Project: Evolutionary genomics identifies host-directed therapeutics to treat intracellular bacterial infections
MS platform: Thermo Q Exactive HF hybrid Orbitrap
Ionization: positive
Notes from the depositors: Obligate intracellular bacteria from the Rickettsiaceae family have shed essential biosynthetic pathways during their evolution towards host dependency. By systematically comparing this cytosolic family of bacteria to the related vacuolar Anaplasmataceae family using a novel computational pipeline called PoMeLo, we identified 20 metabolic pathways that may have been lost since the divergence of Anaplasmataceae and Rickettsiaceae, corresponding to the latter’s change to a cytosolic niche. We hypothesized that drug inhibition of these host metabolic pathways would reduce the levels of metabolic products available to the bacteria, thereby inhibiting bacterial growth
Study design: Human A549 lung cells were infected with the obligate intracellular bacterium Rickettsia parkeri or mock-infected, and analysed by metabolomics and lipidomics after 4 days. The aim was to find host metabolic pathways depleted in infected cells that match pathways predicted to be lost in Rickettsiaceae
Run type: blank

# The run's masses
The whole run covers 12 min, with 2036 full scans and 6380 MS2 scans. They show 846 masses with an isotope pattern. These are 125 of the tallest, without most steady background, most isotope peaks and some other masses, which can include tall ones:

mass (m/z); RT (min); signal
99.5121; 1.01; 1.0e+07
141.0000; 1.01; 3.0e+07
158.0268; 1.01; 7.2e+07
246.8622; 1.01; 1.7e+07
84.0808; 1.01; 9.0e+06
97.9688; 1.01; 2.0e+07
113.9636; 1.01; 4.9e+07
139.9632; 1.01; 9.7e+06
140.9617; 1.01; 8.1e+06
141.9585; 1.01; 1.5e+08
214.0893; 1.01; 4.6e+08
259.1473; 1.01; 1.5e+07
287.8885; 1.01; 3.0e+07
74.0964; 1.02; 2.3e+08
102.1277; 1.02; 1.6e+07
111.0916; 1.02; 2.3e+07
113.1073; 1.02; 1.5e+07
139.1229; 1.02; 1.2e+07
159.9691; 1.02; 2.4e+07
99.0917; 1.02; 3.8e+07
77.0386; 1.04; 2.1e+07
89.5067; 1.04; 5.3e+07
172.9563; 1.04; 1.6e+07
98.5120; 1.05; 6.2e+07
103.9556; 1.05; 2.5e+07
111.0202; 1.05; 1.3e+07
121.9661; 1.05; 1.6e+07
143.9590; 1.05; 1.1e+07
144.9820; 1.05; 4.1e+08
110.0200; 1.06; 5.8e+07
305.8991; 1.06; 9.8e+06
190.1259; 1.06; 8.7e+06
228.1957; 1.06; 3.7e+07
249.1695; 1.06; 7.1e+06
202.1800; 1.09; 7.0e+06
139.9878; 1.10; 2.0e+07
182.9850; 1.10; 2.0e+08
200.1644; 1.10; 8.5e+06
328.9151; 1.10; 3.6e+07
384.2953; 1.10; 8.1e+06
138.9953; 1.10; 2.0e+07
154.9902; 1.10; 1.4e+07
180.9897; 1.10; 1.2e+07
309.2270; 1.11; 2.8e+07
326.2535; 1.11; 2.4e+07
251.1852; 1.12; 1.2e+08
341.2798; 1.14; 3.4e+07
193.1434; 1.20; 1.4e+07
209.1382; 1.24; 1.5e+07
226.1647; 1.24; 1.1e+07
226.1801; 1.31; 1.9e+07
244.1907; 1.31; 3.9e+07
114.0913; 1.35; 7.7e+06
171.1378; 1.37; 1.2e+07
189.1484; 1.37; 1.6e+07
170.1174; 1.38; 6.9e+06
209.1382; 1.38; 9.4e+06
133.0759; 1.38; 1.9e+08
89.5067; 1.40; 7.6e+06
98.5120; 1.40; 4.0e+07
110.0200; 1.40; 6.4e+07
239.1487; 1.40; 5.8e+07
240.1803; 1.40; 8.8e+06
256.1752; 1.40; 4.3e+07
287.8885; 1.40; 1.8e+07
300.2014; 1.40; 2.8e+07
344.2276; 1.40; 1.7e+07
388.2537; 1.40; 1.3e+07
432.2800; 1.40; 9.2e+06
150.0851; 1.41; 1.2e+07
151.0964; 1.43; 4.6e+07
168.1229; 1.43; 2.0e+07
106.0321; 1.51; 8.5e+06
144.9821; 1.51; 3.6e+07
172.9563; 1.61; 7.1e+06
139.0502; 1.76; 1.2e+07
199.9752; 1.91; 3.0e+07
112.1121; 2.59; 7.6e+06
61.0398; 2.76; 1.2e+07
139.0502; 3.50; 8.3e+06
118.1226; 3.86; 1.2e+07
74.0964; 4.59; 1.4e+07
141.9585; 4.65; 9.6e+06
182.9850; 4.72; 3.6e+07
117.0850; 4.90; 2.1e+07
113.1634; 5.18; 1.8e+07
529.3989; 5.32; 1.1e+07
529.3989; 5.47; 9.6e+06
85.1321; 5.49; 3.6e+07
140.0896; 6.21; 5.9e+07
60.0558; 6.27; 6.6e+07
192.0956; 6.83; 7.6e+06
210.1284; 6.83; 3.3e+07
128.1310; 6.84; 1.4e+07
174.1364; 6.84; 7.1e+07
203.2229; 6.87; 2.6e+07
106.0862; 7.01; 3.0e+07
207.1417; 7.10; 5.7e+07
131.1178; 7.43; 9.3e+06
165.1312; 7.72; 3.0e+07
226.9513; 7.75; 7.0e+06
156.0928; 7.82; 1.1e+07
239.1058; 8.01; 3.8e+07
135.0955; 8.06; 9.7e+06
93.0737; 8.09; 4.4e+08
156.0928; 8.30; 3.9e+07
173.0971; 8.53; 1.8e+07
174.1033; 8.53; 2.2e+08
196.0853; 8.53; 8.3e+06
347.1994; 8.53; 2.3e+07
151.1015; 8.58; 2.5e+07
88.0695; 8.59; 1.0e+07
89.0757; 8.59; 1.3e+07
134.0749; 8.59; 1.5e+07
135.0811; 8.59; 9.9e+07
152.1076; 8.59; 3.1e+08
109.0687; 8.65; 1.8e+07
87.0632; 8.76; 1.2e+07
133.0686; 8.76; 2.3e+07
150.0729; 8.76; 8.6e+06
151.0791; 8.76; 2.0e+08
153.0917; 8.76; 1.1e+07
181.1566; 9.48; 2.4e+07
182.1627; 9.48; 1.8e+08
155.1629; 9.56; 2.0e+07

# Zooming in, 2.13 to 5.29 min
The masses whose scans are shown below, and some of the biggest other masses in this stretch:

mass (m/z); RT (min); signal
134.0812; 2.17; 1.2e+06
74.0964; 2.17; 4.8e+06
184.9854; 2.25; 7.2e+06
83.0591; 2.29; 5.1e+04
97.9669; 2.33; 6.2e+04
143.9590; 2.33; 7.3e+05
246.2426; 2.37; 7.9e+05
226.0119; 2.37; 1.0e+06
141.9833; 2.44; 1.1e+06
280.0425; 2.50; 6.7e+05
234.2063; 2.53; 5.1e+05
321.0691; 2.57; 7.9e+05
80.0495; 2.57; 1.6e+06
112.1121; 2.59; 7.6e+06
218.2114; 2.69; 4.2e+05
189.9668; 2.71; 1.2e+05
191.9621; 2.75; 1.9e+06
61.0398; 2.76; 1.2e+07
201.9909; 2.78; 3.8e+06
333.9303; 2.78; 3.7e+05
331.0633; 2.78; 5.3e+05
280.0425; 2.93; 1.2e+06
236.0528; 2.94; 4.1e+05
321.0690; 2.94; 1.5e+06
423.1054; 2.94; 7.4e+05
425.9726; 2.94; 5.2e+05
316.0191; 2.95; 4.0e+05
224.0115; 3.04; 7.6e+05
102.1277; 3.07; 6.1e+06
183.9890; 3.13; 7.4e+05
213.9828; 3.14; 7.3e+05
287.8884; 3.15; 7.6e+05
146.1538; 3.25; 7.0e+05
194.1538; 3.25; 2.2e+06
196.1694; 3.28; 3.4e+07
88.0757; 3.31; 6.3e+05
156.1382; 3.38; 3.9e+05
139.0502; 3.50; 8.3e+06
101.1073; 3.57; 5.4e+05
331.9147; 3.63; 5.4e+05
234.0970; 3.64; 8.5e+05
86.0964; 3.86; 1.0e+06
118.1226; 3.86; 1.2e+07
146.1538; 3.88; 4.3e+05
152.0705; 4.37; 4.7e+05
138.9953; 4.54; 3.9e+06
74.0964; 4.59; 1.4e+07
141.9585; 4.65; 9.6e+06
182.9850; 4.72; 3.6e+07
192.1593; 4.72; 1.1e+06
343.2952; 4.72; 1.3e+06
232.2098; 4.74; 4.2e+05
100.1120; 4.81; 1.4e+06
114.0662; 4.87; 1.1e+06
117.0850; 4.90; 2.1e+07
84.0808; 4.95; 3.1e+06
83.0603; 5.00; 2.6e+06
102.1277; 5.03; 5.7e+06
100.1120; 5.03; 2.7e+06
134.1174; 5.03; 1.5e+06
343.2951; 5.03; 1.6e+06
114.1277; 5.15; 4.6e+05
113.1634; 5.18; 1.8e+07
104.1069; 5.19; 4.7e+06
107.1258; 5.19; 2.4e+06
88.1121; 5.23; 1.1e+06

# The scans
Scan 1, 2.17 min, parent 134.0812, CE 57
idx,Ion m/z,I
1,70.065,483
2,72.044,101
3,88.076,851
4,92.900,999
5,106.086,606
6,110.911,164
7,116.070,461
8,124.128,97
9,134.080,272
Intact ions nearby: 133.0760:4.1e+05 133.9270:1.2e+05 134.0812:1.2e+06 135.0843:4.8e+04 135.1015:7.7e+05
Neutral losses: H2O to 116.070, CO to 106.086, CH2O2 to 88.076, CH2O2 + H2O to 70.065. Peaks explained: 116.070 C5H10NO2+, 106.086 C4H12NO2+, 88.076 C4H10NO+, 70.065 C4H8N+. Composition C5H12NO3+; not identified further. Confidence 1.00. Class: Carboxylic acids and derivatives.

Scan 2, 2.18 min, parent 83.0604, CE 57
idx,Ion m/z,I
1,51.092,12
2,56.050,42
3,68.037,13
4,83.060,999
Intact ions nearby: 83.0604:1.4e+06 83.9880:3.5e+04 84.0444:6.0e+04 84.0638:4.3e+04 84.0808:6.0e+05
Neutral losses: HCN to 56.050. Ion C4H7N2+, likely [M+H]+ of C4H6N2; structure open. This scan alone may not settle the call. Confidence 0.78.
Structure candidates for C4H6N2 [M+H]+, most likely first: Fomepizole, Cc1cn[nH]c1: 23% | 4-methylimidazole, Cc1cnc[nH]1: 4% | N-methylpyrazole, Cn1cccn1: 4% | something else: 69%

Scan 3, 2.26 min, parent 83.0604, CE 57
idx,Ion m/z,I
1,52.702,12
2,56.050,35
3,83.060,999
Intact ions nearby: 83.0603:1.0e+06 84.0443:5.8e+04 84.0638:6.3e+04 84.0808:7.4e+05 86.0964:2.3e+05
Neutral losses: HCN to 56.050. Ion C4H7N2+, likely [M+H]+ of C4H6N2; structure open. This scan alone may not settle the call. Confidence 0.91.
Structure candidates for C4H6N2 [M+H]+, most likely first: Fomepizole, Cc1cn[nH]c1: 35% | 1-Methylimidazole, Cn1ccnc1: 10% | 4-methylimidazole, Cc1cnc[nH]1: 4% | something else: 51%

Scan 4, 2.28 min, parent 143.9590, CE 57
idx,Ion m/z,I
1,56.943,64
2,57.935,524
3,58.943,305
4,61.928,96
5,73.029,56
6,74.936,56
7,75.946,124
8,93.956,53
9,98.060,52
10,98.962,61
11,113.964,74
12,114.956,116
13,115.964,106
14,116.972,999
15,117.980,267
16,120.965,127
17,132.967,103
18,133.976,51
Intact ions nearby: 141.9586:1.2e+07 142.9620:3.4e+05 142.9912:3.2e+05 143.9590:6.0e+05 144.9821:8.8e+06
Likely inorganic or metal-containing ion. Confidence 0.80.

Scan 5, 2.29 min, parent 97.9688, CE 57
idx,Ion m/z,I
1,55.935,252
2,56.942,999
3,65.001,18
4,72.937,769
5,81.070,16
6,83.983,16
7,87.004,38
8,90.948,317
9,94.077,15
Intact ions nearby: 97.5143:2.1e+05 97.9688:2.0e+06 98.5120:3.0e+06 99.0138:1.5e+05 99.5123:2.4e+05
Likely inorganic or metal-containing ion. Confidence 0.80.

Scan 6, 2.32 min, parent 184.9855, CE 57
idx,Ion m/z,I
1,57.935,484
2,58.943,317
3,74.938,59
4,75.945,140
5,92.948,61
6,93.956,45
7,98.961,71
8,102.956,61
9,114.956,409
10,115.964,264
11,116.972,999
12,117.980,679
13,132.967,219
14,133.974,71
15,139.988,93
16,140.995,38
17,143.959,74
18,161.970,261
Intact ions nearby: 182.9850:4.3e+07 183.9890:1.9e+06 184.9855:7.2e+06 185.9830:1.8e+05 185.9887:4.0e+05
Likely inorganic or metal-containing ion. Confidence 0.80.

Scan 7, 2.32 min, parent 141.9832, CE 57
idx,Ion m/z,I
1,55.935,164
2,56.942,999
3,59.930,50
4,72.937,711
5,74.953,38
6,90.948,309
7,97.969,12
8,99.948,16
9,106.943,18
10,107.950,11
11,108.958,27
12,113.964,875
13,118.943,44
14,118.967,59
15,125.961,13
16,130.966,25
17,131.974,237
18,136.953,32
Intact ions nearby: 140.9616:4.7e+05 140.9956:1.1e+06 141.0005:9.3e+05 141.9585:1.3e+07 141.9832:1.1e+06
Likely inorganic or metal-containing ion. Confidence 0.80. The spectrum may be mixed.

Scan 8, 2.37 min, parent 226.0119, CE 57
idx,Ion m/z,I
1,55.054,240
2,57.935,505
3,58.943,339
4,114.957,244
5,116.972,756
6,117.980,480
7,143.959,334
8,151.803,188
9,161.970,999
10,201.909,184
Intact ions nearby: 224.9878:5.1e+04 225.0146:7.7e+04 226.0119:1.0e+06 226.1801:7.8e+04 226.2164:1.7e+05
Likely inorganic or metal-containing ion. Confidence 0.65.

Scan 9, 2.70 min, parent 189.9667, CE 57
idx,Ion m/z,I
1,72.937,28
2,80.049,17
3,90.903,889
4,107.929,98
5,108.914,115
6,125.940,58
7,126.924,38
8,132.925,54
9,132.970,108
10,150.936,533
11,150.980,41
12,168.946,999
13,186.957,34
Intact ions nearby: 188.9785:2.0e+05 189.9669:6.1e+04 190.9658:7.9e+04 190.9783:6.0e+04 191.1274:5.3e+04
Likely inorganic or metal-containing ion. Confidence 0.65.

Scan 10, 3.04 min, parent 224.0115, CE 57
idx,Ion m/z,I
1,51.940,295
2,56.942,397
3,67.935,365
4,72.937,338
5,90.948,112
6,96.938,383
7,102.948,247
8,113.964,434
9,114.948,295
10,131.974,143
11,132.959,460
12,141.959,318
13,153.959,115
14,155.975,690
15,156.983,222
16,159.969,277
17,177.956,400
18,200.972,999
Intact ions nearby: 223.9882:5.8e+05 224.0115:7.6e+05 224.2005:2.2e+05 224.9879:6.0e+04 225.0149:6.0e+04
Likely inorganic or metal-containing ion. Confidence 0.80. The spectrum may be mixed.

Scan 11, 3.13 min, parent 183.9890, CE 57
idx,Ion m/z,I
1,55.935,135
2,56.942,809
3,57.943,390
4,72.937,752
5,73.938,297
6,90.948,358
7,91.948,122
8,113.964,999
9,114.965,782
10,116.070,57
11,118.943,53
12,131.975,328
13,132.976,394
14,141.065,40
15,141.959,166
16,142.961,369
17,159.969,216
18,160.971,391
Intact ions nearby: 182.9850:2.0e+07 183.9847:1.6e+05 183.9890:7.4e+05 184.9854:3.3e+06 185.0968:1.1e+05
Likely inorganic or metal-containing ion. Confidence 0.80.

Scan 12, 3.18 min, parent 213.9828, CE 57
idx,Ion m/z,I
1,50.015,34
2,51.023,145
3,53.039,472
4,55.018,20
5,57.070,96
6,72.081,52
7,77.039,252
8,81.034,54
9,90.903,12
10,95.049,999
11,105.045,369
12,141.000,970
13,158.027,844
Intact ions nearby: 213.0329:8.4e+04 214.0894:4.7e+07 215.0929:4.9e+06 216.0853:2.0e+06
Not annotated. The spectrum may be mixed.

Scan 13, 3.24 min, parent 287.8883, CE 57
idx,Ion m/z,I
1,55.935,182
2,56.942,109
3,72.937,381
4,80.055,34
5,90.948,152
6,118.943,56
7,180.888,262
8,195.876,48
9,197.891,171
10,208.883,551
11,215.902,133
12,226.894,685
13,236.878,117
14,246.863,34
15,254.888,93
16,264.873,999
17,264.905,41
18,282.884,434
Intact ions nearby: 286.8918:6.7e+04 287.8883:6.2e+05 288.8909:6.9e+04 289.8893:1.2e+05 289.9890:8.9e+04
Likely inorganic or metal-containing ion. Confidence 0.80.

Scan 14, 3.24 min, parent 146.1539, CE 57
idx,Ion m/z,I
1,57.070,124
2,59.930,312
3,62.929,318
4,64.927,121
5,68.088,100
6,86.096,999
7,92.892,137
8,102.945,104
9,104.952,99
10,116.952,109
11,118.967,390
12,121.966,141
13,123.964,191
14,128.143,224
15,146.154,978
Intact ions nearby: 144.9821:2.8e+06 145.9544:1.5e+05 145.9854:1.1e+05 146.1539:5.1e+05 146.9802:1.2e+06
Neutral losses: H2O to 128.143. Fragments: 128.143 C8H18N+, 86.096 C5H12N+, 57.070 C4H9+. Ion C8H20NO+, likely [M+H]+ of C8H19NO; structure open.

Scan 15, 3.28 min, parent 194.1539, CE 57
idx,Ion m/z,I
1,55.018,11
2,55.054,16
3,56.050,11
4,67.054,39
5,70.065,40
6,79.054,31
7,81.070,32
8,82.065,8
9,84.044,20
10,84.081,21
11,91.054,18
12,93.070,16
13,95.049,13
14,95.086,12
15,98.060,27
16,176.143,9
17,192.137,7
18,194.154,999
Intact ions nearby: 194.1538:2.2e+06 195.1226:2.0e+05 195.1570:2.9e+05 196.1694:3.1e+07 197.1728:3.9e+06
Fragment formulas: 98.060 C5H8NO+, 84.081 C5H10N+, 81.070 C6H9+, 79.054 C6H7+, 70.065 C4H8N+, 67.054 C5H7+. Ion C12H20NO+, likely [M+H]+ of C12H19NO; structure open. Confidence 0.85.
Structure candidates for C12H19NO [M+H]+, most likely first: 1-azatricyclo[7.3.1.05,13]tridecan-2-one, O=C1CCC2CCCC3CCCN1C32: 15% | 4-methyl-9-azatricyclo[7.3.0.03,5]dodecan-8-one, CC1C2CCC(=O)N3CCCC3CC12: 6% | C=CCC1CCCC(=O)N2CCCC12: 5% | something else: 74%

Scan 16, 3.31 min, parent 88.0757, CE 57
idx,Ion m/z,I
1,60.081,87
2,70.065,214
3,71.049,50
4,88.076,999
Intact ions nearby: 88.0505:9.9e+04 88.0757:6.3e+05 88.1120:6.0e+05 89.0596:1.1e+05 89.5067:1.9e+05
Fragments: 71.049 C4H7O+, 70.065 C4H8N+, 60.081 C3H10N+. Ion C4H10NO+, likely [M+H]+ of C4H9NO; structure open. Confidence 0.92.
Structure candidates for C4H9NO [M+H]+, most likely first: 3-aminobutan-2-one, CC(=O)C(C)N: 7% | Isobutyramide, CC(C)C(N)=O: 5% | something else: 88%

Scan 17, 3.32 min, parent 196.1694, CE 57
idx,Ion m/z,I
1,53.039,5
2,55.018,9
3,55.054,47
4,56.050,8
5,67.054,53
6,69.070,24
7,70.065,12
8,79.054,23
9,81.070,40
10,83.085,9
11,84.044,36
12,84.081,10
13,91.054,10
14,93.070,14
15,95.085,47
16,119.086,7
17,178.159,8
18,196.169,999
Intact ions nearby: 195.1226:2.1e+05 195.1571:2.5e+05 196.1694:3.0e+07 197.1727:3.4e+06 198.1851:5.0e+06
Assigned product ions: 95.085 C7H11+, 67.054 C5H7+, 55.054 C4H7+. Composition C12H22NO+; not identified further. Confidence 1.00.

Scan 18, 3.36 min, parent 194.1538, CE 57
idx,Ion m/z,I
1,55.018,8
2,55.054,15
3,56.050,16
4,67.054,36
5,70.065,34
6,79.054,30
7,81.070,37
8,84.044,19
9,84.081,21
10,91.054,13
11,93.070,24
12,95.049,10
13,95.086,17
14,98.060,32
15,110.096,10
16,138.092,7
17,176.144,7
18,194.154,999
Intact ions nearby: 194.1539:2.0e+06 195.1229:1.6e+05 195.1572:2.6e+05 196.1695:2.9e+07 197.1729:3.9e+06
Peaks explained: 98.060 C5H8NO+, 81.070 C6H9+, 70.065 C4H8N+, 67.054 C5H7+. Ion C12H20NO+, likely [M+H]+ of C12H19NO; structure open. Confidence 0.86.
Structure candidates for C12H19NO [M+H]+, most likely first: 1-azatricyclo[7.3.1.05,13]tridecan-2-one, O=C1CCC2CCCC3CCCN1C32: 15% | 4-methyl-9-azatricyclo[7.3.0.03,5]dodecan-8-one, CC1C2CCC(=O)N3CCCC3CC12: 6% | C=CCC1CCCC(=O)N2CCCC12: 5% | something else: 74%

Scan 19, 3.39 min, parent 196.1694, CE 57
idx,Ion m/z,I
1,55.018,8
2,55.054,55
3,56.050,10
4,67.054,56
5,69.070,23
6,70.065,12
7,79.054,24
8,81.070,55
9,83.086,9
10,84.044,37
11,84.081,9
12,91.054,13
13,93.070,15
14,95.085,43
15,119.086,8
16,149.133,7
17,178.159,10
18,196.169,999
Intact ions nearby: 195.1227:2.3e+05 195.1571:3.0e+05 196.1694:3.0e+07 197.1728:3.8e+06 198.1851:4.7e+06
Assigned product ions: 81.070 C6H9+, 67.054 C5H7+, 55.054 C4H7+. Ion C12H22NO+, likely [M+H]+ of C12H21NO; structure open. Confidence 0.75.
Structure candidates for C12H21NO [M+H]+, most likely first: 5-[(E)-oct-1-enyl]pyrrolidin-2-one, CCCCCCC=CC1CCC(=O)N1: 17% | something else: 83%

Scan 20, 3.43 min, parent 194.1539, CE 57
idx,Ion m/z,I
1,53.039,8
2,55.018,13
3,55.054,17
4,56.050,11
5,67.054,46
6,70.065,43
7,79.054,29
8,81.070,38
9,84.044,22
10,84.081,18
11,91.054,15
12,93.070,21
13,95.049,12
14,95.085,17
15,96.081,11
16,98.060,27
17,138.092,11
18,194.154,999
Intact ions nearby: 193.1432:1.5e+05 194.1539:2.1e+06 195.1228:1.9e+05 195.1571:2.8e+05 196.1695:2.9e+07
Assigned product ions: 81.070 C6H9+, 79.054 C6H7+, 70.065 C4H8N+, 67.054 C5H7+. Ion C12H20NO+, likely [M+H]+ of C12H19NO; structure open. Confidence 0.86.
Structure candidates for C12H19NO [M+H]+, most likely first: 1-azatricyclo[7.3.1.05,13]tridecan-2-one, O=C1CCC2CCCC3CCCN1C32: 15% | 4-methyl-9-azatricyclo[7.3.0.03,5]dodecan-8-one, CC1C2CCC(=O)N3CCCC3CC12: 6% | C=CCC1CCCC(=O)N2CCCC12: 5% | something else: 74%

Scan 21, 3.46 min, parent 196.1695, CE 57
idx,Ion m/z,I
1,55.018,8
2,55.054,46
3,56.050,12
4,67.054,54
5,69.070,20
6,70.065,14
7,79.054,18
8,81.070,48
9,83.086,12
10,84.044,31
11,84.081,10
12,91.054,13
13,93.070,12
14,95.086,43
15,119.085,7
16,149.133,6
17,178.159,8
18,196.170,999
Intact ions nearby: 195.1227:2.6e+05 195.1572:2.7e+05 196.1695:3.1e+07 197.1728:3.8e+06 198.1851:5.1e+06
Fragment formulas: 95.086 C7H11+, 84.044 C4H6NO+, 81.070 C6H9+, 69.070 C5H9+, 67.054 C5H7+, 55.054 C4H7+. Ion C12H22NO+, likely [M+H]+ of C12H21NO; structure open. Confidence 0.74.
Structure candidates for C12H21NO [M+H]+, most likely first: 5-[(E)-oct-1-enyl]pyrrolidin-2-one, CCCCCCC=CC1CCC(=O)N1: 16% | something else: 84%

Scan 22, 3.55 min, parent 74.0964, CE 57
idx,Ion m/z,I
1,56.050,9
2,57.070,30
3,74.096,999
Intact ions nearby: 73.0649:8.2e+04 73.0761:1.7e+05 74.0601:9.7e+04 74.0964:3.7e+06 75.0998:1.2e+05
Neutral losses: NH3 to 57.070. Composition C4H12N+; not identified further. Confidence 1.00. Class: Organonitrogen compounds. May be an in-source fragment.

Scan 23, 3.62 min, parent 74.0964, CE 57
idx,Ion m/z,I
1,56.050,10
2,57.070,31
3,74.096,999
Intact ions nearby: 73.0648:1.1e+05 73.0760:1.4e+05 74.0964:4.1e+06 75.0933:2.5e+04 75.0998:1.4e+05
Neutral losses: NH3 to 57.070. Composition C4H12N+; not identified further. Confidence 1.00. Class: Organonitrogen compounds. May be an in-source fragment.

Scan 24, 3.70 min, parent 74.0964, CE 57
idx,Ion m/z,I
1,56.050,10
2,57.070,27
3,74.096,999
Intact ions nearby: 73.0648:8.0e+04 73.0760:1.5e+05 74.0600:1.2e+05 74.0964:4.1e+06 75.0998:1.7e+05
Neutral losses: NH3 to 57.070. Composition C4H12N+; not identified further. Confidence 1.00. Class: Organonitrogen compounds. May be an in-source fragment.

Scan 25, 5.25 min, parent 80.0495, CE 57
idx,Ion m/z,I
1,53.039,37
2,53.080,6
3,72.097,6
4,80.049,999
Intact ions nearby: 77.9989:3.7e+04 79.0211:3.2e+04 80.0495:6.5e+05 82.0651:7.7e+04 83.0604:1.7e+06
Composition C5H6N+; not identified further. May be an in-source fragment. Confidence 0.99.

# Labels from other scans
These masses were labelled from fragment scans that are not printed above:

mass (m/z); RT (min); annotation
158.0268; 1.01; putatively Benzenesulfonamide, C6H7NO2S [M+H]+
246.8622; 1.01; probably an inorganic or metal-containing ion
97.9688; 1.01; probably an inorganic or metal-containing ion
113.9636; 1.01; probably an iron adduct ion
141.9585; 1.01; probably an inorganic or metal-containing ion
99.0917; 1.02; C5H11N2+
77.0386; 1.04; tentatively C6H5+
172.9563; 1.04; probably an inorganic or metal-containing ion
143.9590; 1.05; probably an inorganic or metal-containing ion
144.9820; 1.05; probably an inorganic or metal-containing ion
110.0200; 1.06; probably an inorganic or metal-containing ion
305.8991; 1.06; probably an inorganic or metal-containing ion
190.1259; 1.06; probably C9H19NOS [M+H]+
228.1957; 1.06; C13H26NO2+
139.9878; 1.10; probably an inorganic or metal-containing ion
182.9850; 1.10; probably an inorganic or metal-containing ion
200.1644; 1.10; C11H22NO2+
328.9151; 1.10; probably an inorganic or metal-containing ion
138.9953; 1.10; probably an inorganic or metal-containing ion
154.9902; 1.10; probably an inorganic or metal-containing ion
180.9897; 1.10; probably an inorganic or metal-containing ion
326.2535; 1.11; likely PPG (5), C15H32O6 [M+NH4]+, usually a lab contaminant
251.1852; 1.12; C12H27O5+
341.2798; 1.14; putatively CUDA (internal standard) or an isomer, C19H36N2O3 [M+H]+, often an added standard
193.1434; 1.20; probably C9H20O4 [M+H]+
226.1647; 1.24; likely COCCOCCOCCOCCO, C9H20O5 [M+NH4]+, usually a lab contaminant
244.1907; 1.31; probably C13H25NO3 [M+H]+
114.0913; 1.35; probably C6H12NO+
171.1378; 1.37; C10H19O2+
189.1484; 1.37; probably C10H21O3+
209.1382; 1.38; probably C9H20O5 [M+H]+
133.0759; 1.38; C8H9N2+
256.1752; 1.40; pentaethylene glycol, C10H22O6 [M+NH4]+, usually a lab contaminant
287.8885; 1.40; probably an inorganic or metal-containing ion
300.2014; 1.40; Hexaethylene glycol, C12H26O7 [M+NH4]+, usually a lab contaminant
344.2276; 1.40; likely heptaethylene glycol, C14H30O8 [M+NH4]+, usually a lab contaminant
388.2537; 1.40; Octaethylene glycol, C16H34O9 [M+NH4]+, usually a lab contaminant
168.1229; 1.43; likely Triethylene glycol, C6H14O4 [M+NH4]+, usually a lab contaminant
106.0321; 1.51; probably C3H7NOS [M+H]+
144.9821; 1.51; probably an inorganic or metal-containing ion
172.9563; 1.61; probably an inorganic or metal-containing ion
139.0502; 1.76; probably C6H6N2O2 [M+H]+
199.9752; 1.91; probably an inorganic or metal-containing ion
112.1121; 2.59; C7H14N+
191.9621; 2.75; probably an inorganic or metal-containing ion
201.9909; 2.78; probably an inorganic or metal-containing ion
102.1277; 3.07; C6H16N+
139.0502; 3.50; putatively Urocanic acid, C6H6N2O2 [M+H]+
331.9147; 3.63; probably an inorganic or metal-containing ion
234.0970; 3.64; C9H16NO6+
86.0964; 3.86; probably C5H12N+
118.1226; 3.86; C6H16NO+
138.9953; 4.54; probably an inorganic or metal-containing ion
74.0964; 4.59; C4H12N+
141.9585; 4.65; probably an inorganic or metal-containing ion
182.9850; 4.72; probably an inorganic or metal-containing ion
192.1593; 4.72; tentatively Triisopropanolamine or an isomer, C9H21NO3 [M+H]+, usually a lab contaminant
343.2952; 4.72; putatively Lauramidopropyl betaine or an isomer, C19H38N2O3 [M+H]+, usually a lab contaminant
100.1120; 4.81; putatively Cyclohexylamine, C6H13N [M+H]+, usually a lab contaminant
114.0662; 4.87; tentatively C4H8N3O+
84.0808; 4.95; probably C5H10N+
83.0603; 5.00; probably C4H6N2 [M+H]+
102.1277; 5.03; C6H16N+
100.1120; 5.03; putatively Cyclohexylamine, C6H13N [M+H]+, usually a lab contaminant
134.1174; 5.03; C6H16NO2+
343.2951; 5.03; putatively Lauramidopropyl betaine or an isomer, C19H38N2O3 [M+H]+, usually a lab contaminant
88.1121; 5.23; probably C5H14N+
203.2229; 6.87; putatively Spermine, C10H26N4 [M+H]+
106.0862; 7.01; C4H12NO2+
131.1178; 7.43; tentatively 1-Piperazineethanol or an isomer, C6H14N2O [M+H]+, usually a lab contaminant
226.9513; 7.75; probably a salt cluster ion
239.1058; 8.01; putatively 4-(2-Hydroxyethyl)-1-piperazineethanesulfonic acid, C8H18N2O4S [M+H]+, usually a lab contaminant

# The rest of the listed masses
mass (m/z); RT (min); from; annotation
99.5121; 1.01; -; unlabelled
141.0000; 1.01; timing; probably [M+H-NH3]+ of the molecule that gives 158.0268 (putatively Benzenesulfonamide)
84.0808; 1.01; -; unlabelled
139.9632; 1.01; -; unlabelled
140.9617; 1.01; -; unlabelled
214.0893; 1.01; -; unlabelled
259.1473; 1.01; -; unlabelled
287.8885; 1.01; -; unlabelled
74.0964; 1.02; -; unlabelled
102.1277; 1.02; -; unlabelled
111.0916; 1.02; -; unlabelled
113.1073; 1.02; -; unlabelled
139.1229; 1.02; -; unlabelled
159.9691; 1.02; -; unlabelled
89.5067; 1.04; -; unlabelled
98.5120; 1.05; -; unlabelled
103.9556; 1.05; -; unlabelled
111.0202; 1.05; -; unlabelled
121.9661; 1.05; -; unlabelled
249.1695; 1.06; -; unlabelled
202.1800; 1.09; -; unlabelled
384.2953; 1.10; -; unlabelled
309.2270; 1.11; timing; probably [M+H]+ of the molecule that gives 326.2535 (likely PPG (5)), usually a lab contaminant
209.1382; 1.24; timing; probably [M+H]+ of the molecule that gives 226.1647 (likely COCCOCCOCCOCCO), usually a lab contaminant
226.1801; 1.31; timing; probably [M+H-H2O]+ of the molecule that gives 244.1907 (C13H25NO3)
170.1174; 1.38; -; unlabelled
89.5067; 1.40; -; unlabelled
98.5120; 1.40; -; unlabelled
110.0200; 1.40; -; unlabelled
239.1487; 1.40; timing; probably [M+H]+ of the molecule that gives 256.1752 (pentaethylene glycol), usually a lab contaminant
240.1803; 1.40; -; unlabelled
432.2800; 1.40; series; likely a PEG-type polymer or detergent, in a series with steps of C2H4O
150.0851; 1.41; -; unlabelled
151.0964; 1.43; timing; probably [M+H]+ of the molecule that gives 168.1229 (likely Triethylene glycol), usually a lab contaminant
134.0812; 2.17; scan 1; C5H12NO3+
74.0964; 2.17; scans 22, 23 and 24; C4H12N+
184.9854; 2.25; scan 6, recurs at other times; probably an inorganic or metal-containing ion (perhaps background, or a peak's tail)
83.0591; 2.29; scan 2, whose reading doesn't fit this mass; unlabelled
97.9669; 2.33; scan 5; probably an inorganic or metal-containing ion
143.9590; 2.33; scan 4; probably an inorganic or metal-containing ion
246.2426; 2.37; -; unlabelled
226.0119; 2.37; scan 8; probably an inorganic or metal-containing ion
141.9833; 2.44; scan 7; probably an inorganic or metal-containing ion
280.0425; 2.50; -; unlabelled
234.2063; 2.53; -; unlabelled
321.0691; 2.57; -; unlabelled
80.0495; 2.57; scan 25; C5H6N+
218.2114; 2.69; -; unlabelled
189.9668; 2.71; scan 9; probably an inorganic or metal-containing ion
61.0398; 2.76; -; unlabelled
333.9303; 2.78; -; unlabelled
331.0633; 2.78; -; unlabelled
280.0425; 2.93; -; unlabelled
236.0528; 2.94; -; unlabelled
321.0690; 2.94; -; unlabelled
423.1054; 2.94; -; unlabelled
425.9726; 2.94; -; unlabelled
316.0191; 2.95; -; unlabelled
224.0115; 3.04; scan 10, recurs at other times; probably an inorganic or metal-containing ion (perhaps background, or a peak's tail)
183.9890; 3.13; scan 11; probably an inorganic or metal-containing ion
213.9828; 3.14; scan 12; unlabelled
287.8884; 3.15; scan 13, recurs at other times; probably an inorganic or metal-containing ion (perhaps background, or a peak's tail)
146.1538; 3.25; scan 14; probably C8H19NO [M+H]+
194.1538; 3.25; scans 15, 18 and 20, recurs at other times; probably C12H19NO [M+H]+ (perhaps background, or a peak's tail)
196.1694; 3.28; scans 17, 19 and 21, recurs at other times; probably C12H21NO [M+H]+ (perhaps background, or a peak's tail)
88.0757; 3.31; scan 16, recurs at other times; probably C4H9NO [M+H]+ (perhaps background, or a peak's tail)
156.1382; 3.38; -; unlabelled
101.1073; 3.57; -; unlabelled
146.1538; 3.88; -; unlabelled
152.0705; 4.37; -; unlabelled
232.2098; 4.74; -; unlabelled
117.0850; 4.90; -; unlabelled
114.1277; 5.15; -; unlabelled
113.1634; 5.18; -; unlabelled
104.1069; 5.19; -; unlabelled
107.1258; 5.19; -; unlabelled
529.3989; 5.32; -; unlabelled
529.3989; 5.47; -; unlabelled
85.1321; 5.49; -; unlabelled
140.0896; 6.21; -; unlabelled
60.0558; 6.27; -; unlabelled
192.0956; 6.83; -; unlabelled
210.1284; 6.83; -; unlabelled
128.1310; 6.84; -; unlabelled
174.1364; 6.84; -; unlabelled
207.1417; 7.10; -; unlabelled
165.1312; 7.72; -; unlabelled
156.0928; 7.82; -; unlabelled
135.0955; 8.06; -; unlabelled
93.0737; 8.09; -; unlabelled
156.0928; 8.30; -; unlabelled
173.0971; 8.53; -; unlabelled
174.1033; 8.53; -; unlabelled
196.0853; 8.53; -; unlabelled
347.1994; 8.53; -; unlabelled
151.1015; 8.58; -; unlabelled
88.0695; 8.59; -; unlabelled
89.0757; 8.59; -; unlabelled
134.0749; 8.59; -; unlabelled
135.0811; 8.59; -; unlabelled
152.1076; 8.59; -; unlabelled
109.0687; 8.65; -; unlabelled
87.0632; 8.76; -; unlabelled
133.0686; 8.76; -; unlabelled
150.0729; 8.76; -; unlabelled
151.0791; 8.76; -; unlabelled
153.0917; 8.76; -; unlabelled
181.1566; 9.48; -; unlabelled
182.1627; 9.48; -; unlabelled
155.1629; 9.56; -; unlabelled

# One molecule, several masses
- At 1.01 min, 2 masses probably come from one molecule, putatively Benzenesulfonamide (C6H7NO2S): 158.0268 [M+H]+ and 141.0000 [M+H-NH3]+.
- At 1.11 min, 2 masses probably come from one molecule, likely PPG (5) (C15H32O6), usually a lab contaminant: 326.2535 [M+NH4]+ and 309.2270 [M+H]+.
- At 1.24 min, 2 masses probably come from one molecule, likely COCCOCCOCCOCCO (C9H20O5), usually a lab contaminant: 226.1647 [M+NH4]+ and 209.1382 [M+H]+.
- At 1.31 min, 2 masses probably come from one molecule, C13H25NO3: 244.1907 [M+H]+ and 226.1801 [M+H-H2O]+.
- At 1.40 min, 2 masses probably come from one molecule, pentaethylene glycol (C10H22O6), usually a lab contaminant: 256.1752 [M+NH4]+ and 239.1487 [M+H]+.
- At 1.43 min, 2 masses probably come from one molecule, likely Triethylene glycol (C6H14O4), usually a lab contaminant: 168.1229 [M+NH4]+ and 151.0964 [M+H]+.